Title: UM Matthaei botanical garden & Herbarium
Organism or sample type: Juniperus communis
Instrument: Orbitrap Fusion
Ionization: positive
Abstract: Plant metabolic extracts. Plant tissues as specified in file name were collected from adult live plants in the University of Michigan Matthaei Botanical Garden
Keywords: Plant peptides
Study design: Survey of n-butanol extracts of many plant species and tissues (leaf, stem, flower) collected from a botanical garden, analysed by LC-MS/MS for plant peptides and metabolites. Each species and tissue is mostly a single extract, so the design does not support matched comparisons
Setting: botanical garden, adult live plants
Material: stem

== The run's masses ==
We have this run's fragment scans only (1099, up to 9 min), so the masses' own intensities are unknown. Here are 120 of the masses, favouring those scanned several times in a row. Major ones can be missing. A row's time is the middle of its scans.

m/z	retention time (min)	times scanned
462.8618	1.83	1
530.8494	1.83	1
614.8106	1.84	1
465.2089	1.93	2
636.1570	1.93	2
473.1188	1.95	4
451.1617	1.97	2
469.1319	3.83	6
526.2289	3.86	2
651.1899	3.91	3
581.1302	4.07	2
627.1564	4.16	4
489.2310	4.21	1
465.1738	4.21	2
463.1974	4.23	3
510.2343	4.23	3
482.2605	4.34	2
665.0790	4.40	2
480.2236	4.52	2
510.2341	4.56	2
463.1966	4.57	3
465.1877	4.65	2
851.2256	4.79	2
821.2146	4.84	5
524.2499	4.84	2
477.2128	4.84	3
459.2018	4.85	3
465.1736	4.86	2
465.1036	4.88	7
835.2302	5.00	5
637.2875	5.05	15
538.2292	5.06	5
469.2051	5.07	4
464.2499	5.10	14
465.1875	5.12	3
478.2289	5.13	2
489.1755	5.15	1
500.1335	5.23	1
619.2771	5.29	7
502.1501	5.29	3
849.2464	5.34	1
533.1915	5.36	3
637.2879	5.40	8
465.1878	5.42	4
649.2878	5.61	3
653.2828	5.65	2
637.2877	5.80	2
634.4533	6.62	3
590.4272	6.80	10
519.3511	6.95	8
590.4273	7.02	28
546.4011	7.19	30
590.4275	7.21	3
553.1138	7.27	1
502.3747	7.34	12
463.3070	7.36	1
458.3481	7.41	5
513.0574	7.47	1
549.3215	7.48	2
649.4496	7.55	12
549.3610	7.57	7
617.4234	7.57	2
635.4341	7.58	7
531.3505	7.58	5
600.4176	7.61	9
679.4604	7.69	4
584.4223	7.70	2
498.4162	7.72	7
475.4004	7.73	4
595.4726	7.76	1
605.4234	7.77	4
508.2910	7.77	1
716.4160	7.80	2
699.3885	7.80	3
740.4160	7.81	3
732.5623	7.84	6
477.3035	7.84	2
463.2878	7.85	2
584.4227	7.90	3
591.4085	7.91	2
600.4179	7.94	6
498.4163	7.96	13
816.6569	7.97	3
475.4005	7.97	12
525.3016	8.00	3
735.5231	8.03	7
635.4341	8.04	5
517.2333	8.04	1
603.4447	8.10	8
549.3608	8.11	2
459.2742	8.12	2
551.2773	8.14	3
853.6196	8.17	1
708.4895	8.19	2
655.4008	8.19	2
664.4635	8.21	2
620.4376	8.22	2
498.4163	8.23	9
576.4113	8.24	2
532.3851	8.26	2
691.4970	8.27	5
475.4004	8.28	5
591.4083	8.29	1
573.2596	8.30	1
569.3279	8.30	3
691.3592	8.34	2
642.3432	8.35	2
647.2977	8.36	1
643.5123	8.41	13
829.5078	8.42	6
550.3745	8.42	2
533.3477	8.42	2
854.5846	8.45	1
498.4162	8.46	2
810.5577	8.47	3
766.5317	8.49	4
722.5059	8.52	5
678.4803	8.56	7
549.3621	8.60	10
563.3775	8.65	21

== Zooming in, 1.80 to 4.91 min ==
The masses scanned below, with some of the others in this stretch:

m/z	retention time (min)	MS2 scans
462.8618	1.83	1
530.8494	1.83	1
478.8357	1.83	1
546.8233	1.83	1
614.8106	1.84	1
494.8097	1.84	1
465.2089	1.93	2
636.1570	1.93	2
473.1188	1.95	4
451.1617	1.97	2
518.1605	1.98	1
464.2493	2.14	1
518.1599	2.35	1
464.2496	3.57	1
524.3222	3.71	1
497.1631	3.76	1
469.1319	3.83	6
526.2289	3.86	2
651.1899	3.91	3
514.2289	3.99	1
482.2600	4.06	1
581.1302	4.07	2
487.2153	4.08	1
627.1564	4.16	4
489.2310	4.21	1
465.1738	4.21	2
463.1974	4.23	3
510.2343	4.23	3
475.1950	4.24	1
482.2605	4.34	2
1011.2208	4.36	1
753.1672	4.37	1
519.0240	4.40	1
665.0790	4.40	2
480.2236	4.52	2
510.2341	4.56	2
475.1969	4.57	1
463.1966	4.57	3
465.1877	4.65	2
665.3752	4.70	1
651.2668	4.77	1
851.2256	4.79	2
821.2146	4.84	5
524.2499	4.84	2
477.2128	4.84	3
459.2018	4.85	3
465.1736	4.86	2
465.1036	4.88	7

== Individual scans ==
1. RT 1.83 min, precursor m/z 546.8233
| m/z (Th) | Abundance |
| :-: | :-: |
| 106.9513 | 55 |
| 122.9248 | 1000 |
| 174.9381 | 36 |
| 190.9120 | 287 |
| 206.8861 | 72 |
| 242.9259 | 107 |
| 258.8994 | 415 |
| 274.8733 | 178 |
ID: Reads as inorganic or metal-containing ion.

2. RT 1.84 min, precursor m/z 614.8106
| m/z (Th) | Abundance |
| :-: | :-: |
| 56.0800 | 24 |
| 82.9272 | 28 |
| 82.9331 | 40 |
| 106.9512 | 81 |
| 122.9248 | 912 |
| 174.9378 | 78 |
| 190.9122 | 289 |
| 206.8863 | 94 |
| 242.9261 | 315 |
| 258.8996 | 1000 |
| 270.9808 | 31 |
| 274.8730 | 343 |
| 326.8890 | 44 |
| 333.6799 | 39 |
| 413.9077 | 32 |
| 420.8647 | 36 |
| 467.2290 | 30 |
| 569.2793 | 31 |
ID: Reads as inorganic or metal-containing ion.

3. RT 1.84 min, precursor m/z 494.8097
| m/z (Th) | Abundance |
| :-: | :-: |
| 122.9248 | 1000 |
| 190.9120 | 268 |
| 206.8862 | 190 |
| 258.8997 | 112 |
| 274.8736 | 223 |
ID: Reads as inorganic or metal-containing ion.

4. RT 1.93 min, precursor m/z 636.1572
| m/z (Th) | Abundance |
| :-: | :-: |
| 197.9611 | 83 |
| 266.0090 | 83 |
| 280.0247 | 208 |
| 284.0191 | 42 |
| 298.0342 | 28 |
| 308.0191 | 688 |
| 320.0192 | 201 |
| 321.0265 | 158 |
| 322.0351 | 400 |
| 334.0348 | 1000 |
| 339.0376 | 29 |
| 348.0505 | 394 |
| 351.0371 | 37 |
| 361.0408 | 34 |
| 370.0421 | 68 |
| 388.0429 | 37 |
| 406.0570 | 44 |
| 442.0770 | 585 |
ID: Best ion formula, uncertain: C28H30NO16+.
Peaks:
  m/z 348.0505 C19H10NO6+
  m/z 370.0421 C14H12NO11+
  m/z 442.0770 C21H16NO10+

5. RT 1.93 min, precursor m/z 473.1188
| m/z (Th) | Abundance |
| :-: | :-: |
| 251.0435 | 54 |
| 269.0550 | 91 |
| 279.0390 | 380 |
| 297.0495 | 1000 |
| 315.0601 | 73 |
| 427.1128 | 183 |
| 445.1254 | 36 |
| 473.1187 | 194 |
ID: Mass differences fit CH2O2 to 427.1128. Formula candidates: C22H21N2O10+ 0.69; C18H27NaO11P+ 0.25. If right, neutral C22H20N2O10, [M+H]+. Assuming C22H21N2O10+: assigned ions: 427.1128 C21H19N2O8+, 315.0601 C15H11N2O6+, 297.0495 C15H9N2O5+, 269.0550 C14H9N2O4+.

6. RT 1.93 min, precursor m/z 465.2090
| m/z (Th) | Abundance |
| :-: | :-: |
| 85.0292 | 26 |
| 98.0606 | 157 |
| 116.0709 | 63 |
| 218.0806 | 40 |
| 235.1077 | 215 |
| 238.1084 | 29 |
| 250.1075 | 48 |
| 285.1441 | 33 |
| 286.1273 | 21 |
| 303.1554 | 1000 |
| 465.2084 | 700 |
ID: Tentatively COC1=C(NC(CCC(N)=O)COC2OC(CO)C(O)C(O)C2O)CC(O)(CO)CC1=O or a related isomer (C19H32N2O11, [M+H]+).
Possible structures for C19H32N2O11 [M+H]+ (probability):
  COC1=C(NC(CCC(N)=O)COC2OC(CO)C(O)C(O)C2O)CC(O)(CO)CC1=O, p=0.38
  COC1=C(NC(CCC(N)=O)COC2C(CO)OC(O)C(O)C2O)CC(O)(CO)CC1=O, p=0.18
  COC1=C(NC(CO)CCC(N)=O)CC(CO)(OC2C(CO)OC(O)C(O)C2O)CC1=O, p=0.03
  not listed, p=0.41
Peaks:
  m/z 98.0606 C5H8NO+
  m/z 116.0709 C5H10NO2+
  m/z 235.1077 C12H15N2O3+
  m/z 250.1075 C13H16NO4+
  m/z 303.1554 C13H23N2O6+
  m/z 465.2084 precursor

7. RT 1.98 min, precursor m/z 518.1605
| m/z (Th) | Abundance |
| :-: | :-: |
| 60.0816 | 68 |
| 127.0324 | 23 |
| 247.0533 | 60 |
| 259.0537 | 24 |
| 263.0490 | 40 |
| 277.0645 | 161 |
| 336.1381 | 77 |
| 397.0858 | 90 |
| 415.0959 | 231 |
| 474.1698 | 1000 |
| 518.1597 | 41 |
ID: Mass differences fit CO2 to 474.1698. By mass alone: 60.0816 C3H10N+. Formula candidates: C32H24NO6+ 0.48.

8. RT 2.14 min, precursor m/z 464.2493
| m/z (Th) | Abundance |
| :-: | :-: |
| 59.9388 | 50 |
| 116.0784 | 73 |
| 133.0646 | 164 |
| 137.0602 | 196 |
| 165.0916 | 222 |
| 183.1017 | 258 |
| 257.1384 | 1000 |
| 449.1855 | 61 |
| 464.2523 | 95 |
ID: C21H38NO10+; most likely C21H34O10 as [M+NH4]+. No structure assigned.
Peaks:
  m/z 133.0646 C9H9O+
  m/z 137.0602 C8H9O2+
  m/z 165.0916 C10H13O2+
  m/z 183.1017 C10H15O3+
  m/z 257.1384 C13H21O5+
  m/z 464.2523 precursor

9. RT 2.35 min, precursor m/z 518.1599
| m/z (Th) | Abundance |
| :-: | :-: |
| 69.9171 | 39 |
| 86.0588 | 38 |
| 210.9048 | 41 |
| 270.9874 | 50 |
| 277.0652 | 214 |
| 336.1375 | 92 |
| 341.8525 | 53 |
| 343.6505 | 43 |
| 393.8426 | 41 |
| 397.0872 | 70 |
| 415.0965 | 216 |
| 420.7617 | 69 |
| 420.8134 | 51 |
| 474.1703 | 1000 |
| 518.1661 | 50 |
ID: Mass differences fit CO2 to 474.1703. Formula candidates: C32H24NO6+ 0.43.

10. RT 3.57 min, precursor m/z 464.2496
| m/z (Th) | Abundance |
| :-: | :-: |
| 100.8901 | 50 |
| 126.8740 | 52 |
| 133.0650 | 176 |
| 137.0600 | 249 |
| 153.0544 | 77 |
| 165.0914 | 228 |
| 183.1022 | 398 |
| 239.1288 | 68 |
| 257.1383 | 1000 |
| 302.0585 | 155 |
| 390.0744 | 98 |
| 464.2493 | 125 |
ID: C21H38NO10+; most likely C21H34O10 as [M+NH4]+. No structure assigned.
Peaks:
  m/z 133.0650 C9H9O+
  m/z 137.0600 C8H9O2+
  m/z 153.0544 C8H9O3+
  m/z 165.0914 C10H13O2+
  m/z 183.1022 C10H15O3+
  m/z 239.1288 C13H19O4+
  m/z 257.1383 C13H21O5+
  m/z 464.2493 precursor

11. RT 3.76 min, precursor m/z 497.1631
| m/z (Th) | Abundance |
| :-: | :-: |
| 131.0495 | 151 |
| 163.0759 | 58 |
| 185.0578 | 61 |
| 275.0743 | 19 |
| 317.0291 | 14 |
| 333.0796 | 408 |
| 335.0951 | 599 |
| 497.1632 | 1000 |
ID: C21H30NaO12+; most likely C21H30O12 as [M+Na]+. No structure assigned.
Possible structures for C21H30O12 [M+Na]+ (probability):
  COc1cc(C=CCOC2OC(COC3OCC(O)(CO)C3O)C(O)C(O)C2O)ccc1O, p=0.14
  not listed, p=0.86
Peaks:
  m/z 131.0495 C9H7O+
  m/z 163.0759 C10H11O2+
  m/z 185.0578 C10H10NaO2+
  m/z 333.0796 C11H18NaO10+
  m/z 335.0951 C11H20NaO10+
  m/z 497.1632 precursor

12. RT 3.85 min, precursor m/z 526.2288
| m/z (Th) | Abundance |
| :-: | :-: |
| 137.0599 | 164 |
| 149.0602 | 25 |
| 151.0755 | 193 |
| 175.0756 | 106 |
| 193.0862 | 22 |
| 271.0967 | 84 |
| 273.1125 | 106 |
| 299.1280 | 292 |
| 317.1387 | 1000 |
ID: Tentatively 4,7'-Epoxy-3'-methoxy-4',5,9,9'-lignanetetrol 9'-glucoside, COc1cc(C2Oc3c(O)cc(CCCO)cc3C2COC2OC(CO)C(O)C(O)C2O)ccc1O or a related isomer (C25H32O11, [M+NH4]+).
Possible structures for C25H32O11 [M+NH4]+ (probability):
  4,7'-Epoxy-3'-methoxy-4',5,9,9'-lignanetetrol 9'-glucoside, COc1cc(C2Oc3c(O)cc(CCCO)cc3C2COC2OC(CO)C(O)C(O)C2O)ccc1O, p=0.28
  Massonianoside D, COc1cc(C2Oc3c(O)cc(CCCO)cc3C2CO)ccc1OC1OC(CO)C(O)C(O)C1O, p=0.04
  not listed, p=0.68
Peaks:
  m/z 137.0599 C8H9O2+
  m/z 151.0755 C9H11O2+
  m/z 175.0756 C11H11O2+
  m/z 271.0967 C16H15O4+
  m/z 273.1125 C16H17O4+
  m/z 299.1280 C18H19O4+
  m/z 317.1387 C18H21O5+

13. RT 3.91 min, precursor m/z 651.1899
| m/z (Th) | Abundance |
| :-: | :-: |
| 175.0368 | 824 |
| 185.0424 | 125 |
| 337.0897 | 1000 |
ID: Best ion formula, uncertain: C28H36NaO16+. Class: Organooxygen compounds.
Peaks:
  m/z 175.0368 C8H8NaO3+
  m/z 185.0424 C6H10NaO5+
  m/z 337.0897 C14H18NaO8+

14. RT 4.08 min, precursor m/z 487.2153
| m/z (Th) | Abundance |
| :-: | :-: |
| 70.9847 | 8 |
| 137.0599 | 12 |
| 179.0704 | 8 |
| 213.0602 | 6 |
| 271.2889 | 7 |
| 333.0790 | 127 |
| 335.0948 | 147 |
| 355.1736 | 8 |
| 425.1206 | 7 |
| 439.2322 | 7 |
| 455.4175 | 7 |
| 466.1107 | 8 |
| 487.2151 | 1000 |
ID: Tentatively C=CC(C)(CCC=C(C)CO)OC1OC(COC2OCC(O)C(O)C2O)C(O)C(O)C1O or a related isomer (C21H36O11, [M+Na]+). Class: Fatty Acyls.
Possible structures for C21H36O11 [M+Na]+ (probability):
  C=CC(C)(CCC=C(C)CO)OC1OC(COC2OCC(O)C(O)C2O)C(O)C(O)C1O, p=0.15
  not listed, p=0.85
Peaks:
  m/z 137.0599 C8H9O2+
  m/z 179.0704 C10H11O3+
  m/z 213.0602 C6H13O8+
  m/z 333.0790 C11H18NaO10+
  m/z 335.0948 C11H20NaO10+
  m/z 355.1736 C16H28NaO7+
  m/z 487.2151 precursor

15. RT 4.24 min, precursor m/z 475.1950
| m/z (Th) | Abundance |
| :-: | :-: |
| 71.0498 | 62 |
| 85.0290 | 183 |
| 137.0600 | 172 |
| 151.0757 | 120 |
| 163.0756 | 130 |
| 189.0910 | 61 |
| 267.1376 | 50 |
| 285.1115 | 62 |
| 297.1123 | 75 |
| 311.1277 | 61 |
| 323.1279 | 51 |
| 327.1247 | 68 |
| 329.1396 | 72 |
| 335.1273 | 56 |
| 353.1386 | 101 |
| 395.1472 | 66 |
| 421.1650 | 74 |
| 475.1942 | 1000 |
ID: Best ion formula, uncertain: C25H31O9+.
Possible structures for C25H32O10 [M+H-H2O]+ (probability):
  Massonianoside B, COc1cc(C2Oc3c(O)cc(CCCO)cc3C2CO)ccc1OC1OC(C)C(O)C(O)C1O, p=0.20
  not listed, p=0.80
Peaks:
  m/z 71.0498 C4H7O+
  m/z 85.0290 C4H5O2+
  m/z 137.0600 C8H9O2+
  m/z 151.0757 C9H11O2+
  m/z 163.0756 C10H11O2+
  m/z 189.0910 C12H13O2+
  m/z 267.1376 C18H19O2+
  m/z 285.1115 C17H17O4+
  m/z 297.1123 C18H17O4+
  m/z 311.1277 C19H19O4+
  m/z 323.1279 C20H19O4+
  m/z 327.1247 C19H19O5+
  m/z 329.1396 C19H21O5+
  m/z 353.1386 C21H21O5+
  m/z 395.1472 C23H23O6+
  m/z 421.1650 C25H25O6+ (loss of 3 H2O)
  m/z 475.1942 precursor

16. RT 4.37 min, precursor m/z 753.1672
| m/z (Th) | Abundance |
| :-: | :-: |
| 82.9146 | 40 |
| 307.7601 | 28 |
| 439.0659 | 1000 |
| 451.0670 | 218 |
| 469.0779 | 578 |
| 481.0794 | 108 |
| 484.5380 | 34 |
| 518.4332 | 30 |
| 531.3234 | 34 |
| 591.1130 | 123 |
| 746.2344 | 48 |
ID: Best ion formula, uncertain: C36H33O18+.
Peaks:
  m/z 439.0659 C22H15O10+
  m/z 451.0670 C23H15O10+
  m/z 469.0779 C23H17O11+
  m/z 481.0794 C24H17O11+
  m/z 591.1130 C30H23O13+

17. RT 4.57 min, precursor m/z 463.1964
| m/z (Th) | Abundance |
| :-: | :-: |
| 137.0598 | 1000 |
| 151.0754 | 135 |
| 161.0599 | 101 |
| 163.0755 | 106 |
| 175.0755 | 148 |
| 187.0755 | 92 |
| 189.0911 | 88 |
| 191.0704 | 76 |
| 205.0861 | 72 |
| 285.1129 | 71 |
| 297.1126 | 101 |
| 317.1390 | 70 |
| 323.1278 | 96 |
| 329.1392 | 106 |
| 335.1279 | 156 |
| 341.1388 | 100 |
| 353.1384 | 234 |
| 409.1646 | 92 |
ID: Best ion formula, uncertain: C24H31O9+.
Peaks:
  m/z 137.0598 C8H9O2+
  m/z 151.0754 C9H11O2+
  m/z 161.0599 C10H9O2+
  m/z 163.0755 C10H11O2+
  m/z 175.0755 C11H11O2+
  m/z 187.0755 C12H11O2+
  m/z 189.0911 C12H13O2+
  m/z 191.0704 C11H11O3+
  m/z 205.0861 C12H13O3+
  m/z 285.1129 C17H17O4+
  m/z 297.1126 C18H17O4+
  m/z 317.1390 C18H21O5+
  m/z 329.1392 C19H21O5+
  m/z 335.1279 C21H19O4+
  m/z 341.1388 C20H21O5+
  m/z 353.1384 C21H21O5+
  m/z 409.1646 C24H25O6+ (loss of 3 H2O)

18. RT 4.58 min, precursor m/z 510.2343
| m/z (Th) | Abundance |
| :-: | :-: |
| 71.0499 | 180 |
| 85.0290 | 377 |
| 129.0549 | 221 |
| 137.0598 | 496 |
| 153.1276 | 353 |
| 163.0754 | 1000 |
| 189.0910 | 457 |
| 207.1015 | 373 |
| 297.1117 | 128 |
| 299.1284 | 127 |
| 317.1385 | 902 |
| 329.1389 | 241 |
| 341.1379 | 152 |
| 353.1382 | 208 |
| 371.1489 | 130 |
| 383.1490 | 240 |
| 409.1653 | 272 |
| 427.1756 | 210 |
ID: Tentatively Massonianoside B, COc1cc(C2Oc3c(O)cc(CCCO)cc3C2CO)ccc1OC1OC(C)C(O)C(O)C1O or a related isomer (C25H32O10, [M+NH4]+).
Peaks:
  m/z 71.0499 C4H7O+
  m/z 85.0290 C4H5O2+
  m/z 129.0549 C6H9O3+
  m/z 137.0598 C8H9O2+
  m/z 153.1276 C10H17O+
  m/z 163.0754 C10H11O2+
  m/z 189.0910 C12H13O2+
  m/z 207.1015 C12H15O3+
  m/z 299.1284 C18H19O4+
  m/z 317.1385 C18H21O5+
  m/z 329.1389 C19H21O5+
  m/z 383.1490 C22H23O6+
  m/z 409.1653 C24H25O6+
  m/z 427.1756 C24H27O7+

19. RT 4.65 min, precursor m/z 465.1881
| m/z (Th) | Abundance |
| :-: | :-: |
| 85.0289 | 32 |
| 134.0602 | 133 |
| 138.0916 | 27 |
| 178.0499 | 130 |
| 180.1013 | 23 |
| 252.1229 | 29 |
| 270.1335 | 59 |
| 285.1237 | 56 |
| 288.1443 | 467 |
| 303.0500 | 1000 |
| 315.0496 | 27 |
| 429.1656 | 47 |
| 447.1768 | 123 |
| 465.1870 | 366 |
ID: Best ion formula, uncertain: C25H30NaO7+. Another ion of the same compound would help confirm this.
Peaks:
  m/z 303.0500 C15H11O7+
  m/z 447.1768 C25H28NaO6+ (loss of H2O)
  m/z 465.1870 precursor

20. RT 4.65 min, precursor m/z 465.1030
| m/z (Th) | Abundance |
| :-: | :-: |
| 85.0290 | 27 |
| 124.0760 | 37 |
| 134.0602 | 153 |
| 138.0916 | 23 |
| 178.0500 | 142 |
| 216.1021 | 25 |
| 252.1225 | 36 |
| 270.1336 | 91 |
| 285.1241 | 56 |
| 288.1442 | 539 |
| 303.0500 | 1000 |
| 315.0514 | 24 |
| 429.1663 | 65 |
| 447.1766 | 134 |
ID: Composition C21H21O12+; not identified further. Class: Flavonoids. A better scan would help confirm this.
Peaks:
  m/z 303.0500 C15H11O7+

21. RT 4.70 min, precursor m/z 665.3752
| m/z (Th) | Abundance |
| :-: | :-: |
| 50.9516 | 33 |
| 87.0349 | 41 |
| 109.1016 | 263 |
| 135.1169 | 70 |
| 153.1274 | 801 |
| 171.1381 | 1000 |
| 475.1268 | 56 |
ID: Best ion formula, uncertain: C32H57O14+. Class: Fatty Acyls.
Peaks:
  m/z 109.1016 C8H13+
  m/z 135.1169 C10H15+
  m/z 153.1274 C10H17O+
  m/z 171.1381 C10H19O2+

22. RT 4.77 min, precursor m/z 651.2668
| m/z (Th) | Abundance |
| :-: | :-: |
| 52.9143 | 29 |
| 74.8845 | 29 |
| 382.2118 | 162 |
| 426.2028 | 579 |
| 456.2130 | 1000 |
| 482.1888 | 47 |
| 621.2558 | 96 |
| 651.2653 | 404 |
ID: Best ion formula, uncertain: C33H39N4O10+. A better scan would help confirm this.
Peaks:
  m/z 382.2118 C22H28N3O3+
  m/z 426.2028 C23H28N3O5+
  m/z 456.2130 C24H30N3O6+
  m/z 621.2558 C32H37N4O9+ (loss of CH2O)
  m/z 651.2653 precursor

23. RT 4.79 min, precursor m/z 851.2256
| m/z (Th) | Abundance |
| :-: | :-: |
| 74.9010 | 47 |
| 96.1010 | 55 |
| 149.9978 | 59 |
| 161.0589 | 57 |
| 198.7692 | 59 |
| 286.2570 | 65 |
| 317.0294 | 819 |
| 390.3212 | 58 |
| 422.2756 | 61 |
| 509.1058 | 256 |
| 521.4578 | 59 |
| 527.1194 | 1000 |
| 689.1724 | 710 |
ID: Mass differences fit C6H10O5 to 689.1724, C12H20O10 to 527.1194.

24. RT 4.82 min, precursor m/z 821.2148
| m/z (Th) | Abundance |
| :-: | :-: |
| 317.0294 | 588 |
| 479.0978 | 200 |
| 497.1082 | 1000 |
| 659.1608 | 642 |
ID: C37H41O21+; most likely C37H40O21 as [M+H]+. No structure assigned.
Peaks:
  m/z 317.0294 C15H9O8+
  m/z 479.0978 C25H19O10+
  m/z 497.1082 C25H21O11+
  m/z 659.1608 C31H31O16+

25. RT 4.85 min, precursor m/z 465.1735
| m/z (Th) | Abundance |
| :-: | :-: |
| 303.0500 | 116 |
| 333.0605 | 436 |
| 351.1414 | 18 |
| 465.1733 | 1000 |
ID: Best ion formula, uncertain: C22H24F3N4O4+.
Peaks:
  m/z 303.0500 C14H6F3N4O+
  m/z 333.0605 C15H8F3N4O2+
  m/z 465.1733 precursor

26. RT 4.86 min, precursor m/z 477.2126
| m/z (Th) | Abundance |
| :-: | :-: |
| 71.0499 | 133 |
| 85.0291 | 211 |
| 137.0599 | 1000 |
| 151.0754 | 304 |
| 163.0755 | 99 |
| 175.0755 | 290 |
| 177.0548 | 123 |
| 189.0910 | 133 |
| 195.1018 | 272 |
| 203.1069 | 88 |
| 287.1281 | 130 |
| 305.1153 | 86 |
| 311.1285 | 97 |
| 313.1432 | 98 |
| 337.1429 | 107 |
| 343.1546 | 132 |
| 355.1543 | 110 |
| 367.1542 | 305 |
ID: C25H33O9+; most likely C25H32O9 as [M+H]+. No structure assigned.
Peaks:
  m/z 71.0499 C4H7O+
  m/z 85.0291 C4H5O2+
  m/z 137.0599 C8H9O2+
  m/z 151.0754 C9H11O2+
  m/z 163.0755 C10H11O2+
  m/z 175.0755 C11H11O2+
  m/z 177.0548 C10H9O3+
  m/z 189.0910 C12H13O2+
  m/z 195.1018 C11H15O3+
  m/z 203.1069 C13H15O2+
  m/z 287.1281 C17H19O4+
  m/z 311.1285 C19H19O4+
  m/z 313.1432 C19H21O4+
  m/z 343.1546 C20H23O5+
  m/z 355.1543 C21H23O5+
  m/z 367.1542 C22H23O5+

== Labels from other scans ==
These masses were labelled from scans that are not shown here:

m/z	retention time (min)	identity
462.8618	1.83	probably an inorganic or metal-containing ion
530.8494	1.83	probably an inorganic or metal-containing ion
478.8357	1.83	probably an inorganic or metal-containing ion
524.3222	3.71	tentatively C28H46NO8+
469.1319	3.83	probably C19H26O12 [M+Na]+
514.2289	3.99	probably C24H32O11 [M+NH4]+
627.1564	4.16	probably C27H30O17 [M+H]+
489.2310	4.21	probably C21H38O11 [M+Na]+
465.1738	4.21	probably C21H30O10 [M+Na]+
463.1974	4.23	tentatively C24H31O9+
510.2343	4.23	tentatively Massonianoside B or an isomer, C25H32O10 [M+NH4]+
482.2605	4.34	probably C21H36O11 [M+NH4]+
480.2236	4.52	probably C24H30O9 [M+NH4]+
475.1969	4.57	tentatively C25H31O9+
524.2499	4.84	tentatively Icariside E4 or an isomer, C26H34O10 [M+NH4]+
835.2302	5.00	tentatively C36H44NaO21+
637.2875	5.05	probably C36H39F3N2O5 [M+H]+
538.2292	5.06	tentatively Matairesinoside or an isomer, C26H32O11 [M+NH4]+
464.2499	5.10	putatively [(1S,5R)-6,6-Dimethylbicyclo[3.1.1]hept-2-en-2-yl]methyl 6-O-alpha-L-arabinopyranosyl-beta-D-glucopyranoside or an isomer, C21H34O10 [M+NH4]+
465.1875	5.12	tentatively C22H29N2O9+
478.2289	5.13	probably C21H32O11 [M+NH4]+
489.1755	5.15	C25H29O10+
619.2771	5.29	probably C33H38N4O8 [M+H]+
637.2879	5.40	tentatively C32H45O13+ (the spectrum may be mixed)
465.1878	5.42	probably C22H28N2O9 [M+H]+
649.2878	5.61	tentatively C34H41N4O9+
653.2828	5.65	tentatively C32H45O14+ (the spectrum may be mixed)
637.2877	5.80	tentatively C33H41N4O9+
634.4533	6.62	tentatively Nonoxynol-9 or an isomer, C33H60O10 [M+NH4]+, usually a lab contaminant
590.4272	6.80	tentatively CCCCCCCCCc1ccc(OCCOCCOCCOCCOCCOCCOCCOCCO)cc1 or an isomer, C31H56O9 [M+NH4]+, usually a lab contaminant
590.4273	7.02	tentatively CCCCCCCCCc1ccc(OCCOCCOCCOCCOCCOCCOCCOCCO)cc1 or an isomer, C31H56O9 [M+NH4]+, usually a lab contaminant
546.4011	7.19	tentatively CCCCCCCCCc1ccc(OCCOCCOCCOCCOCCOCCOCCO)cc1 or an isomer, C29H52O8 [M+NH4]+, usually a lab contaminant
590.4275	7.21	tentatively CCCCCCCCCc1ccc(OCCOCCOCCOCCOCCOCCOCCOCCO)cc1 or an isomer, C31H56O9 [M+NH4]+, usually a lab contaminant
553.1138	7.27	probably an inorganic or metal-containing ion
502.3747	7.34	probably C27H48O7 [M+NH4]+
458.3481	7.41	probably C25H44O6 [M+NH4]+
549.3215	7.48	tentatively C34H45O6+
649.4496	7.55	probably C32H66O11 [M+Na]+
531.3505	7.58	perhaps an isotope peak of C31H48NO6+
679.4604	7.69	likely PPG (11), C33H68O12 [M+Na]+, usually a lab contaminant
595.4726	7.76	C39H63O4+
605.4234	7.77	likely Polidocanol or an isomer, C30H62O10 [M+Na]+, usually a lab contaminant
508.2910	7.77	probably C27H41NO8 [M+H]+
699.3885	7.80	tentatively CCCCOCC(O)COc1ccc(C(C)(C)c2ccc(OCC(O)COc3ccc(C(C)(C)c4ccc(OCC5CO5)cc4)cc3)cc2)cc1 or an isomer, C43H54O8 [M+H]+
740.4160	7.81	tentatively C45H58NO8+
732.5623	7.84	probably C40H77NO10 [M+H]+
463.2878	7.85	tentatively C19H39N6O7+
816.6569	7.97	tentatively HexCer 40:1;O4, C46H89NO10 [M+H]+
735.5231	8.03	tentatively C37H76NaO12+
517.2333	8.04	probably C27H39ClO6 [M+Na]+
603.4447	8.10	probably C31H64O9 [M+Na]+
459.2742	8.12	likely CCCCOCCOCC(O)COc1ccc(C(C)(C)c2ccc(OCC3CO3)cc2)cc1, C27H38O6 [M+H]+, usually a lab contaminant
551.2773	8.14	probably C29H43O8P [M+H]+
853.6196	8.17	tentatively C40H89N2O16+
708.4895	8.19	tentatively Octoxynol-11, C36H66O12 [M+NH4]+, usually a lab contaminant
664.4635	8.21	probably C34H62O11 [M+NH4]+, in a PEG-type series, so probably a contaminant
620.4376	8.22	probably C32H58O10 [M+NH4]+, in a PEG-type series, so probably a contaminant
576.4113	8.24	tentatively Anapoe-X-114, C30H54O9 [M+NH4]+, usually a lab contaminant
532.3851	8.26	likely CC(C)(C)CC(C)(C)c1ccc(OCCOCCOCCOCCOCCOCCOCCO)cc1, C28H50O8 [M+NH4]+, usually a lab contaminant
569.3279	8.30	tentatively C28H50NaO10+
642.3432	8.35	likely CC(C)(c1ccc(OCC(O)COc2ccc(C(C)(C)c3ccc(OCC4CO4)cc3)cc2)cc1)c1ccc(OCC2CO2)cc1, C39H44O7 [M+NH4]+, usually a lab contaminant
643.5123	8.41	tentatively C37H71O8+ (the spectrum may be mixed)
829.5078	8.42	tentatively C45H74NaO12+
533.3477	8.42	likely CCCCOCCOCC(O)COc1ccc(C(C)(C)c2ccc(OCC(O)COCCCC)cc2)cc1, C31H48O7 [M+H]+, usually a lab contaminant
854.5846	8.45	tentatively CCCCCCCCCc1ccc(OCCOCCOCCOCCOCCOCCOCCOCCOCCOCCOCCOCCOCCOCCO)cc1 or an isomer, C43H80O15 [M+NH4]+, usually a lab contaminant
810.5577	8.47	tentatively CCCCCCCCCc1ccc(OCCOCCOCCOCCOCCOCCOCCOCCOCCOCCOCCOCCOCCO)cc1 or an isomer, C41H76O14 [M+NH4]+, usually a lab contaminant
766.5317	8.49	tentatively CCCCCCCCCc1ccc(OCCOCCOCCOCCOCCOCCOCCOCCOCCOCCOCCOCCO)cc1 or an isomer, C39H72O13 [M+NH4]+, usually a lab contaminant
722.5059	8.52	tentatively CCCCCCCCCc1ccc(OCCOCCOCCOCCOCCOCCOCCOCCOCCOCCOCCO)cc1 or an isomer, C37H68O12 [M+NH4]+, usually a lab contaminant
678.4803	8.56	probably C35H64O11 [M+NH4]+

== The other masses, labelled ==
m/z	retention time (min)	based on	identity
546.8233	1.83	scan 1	probably an inorganic or metal-containing ion
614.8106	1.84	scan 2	probably an inorganic or metal-containing ion
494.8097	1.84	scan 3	probably an inorganic or metal-containing ion
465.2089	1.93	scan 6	tentatively COC1=C(NC(CCC(N)=O)COC2OC(CO)C(O)C(O)C2O)CC(O)(CO)CC1=O or an isomer, C19H32N2O11 [M+H]+
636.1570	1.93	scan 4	tentatively C28H30NO16+
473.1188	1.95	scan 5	no label
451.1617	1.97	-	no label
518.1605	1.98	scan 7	no label
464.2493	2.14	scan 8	probably C21H34O10 [M+NH4]+
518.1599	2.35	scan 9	no label
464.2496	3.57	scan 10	probably C21H34O10 [M+NH4]+
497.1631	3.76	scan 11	probably C21H30O12 [M+Na]+
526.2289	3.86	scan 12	tentatively 4,7'-Epoxy-3'-methoxy-4',5,9,9'-lignanetetrol 9'-glucoside or an isomer, C25H32O11 [M+NH4]+
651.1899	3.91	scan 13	tentatively C28H36NaO16+
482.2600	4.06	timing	probably [M+NH4]+ of the molecule that gives 487.2153 (C21H36O11)
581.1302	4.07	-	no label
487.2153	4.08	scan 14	tentatively C=CC(C)(CCC=C(C)CO)OC1OC(COC2OCC(O)C(O)C2O)C(O)C(O)C1O or an isomer, C21H36O11 [M+Na]+
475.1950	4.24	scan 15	tentatively C25H31O9+
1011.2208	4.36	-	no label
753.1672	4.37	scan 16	tentatively C36H33O18+
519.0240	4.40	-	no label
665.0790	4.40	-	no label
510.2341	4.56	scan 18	tentatively Massonianoside B or an isomer, C25H32O10 [M+NH4]+
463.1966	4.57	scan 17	tentatively C24H31O9+
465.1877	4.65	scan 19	tentatively C25H30NaO7+
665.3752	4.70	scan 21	tentatively C32H57O14+
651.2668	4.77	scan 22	tentatively C33H39N4O10+
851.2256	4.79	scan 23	no label
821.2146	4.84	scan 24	probably C37H40O21 [M+H]+
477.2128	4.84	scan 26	probably C25H32O9 [M+H]+
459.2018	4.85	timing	probably [M+H-H2O]+ of the molecule that gives 477.2128 (C25H32O9)
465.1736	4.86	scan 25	tentatively C22H24F3N4O4+
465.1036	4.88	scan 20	probably C21H21O12+
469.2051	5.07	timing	probably [M+Na]+ of the molecule that gives 464.2499 (C21H34O10)
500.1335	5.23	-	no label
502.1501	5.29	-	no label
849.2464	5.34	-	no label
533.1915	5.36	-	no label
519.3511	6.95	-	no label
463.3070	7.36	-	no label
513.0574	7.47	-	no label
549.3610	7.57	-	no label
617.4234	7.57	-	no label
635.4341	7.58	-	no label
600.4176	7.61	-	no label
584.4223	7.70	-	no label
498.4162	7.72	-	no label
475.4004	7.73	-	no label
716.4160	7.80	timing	probably [M+NH4]+ of the molecule that gives 699.3885 (C43H54O8)
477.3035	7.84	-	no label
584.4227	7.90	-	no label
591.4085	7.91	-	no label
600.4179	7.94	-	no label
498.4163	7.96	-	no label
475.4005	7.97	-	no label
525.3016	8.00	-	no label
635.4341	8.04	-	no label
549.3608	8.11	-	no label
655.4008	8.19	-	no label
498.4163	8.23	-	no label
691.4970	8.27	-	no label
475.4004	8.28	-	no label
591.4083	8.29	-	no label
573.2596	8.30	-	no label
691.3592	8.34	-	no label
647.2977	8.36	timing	probably [M+Na]+ of the molecule that gives 642.3432 (C39H44O7), usually a lab contaminant
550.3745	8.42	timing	probably [M+NH4]+ of the molecule that gives 533.3477 (C31H48O7), usually a lab contaminant
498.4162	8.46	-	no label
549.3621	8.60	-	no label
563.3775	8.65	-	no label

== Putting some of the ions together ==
- At 4.08 min, 2 masses probably come from one molecule, tentatively C=CC(C)(CCC=C(C)CO)OC1OC(COC2OCC(O)C(O)C2O)C(O)C(O)C1O or an isomer (C21H36O11): 487.2153 [M+Na]+ and 482.2600 [M+NH4]+.
- At 4.84 min, 2 masses probably come from one molecule, C25H32O9: 477.2128 [M+H]+ and 459.2018 [M+H-H2O]+.
- At 5.10 min, 2 masses probably come from one molecule, putatively [(1S,5R)-6,6-Dimethylbicyclo[3.1.1]hept-2-en-2-yl]methyl 6-O-alpha-L-arabinopyranosyl-beta-D-glucopyranoside or an isomer (C21H34O10): 464.2499 [M+NH4]+ and 469.2051 [M+Na]+.
- At 7.80 min, 2 masses probably come from one molecule, tentatively CCCCOCC(O)COc1ccc(C(C)(C)c2ccc(OCC(O)COc3ccc(C(C)(C)c4ccc(OCC5CO5)cc4)cc3)cc2)cc1 or an isomer (C43H54O8): 699.3885 [M+H]+ and 716.4160 [M+NH4]+.
- At 8.35 min, 2 masses probably come from one molecule, likely CC(C)(c1ccc(OCC(O)COc2ccc(C(C)(C)c3ccc(OCC4CO4)cc3)cc2)cc1)c1ccc(OCC2CO2)cc1 (C39H44O7), usually a lab contaminant: 642.3432 [M+NH4]+ and 647.2977 [M+Na]+.
- At 8.42 min, 2 masses probably come from one molecule, likely CCCCOCCOCC(O)COc1ccc(C(C)(C)c2ccc(OCC(O)COCCCC)cc2)cc1 (C31H48O7), usually a lab contaminant: 533.3477 [M+H]+ and 550.3745 [M+NH4]+.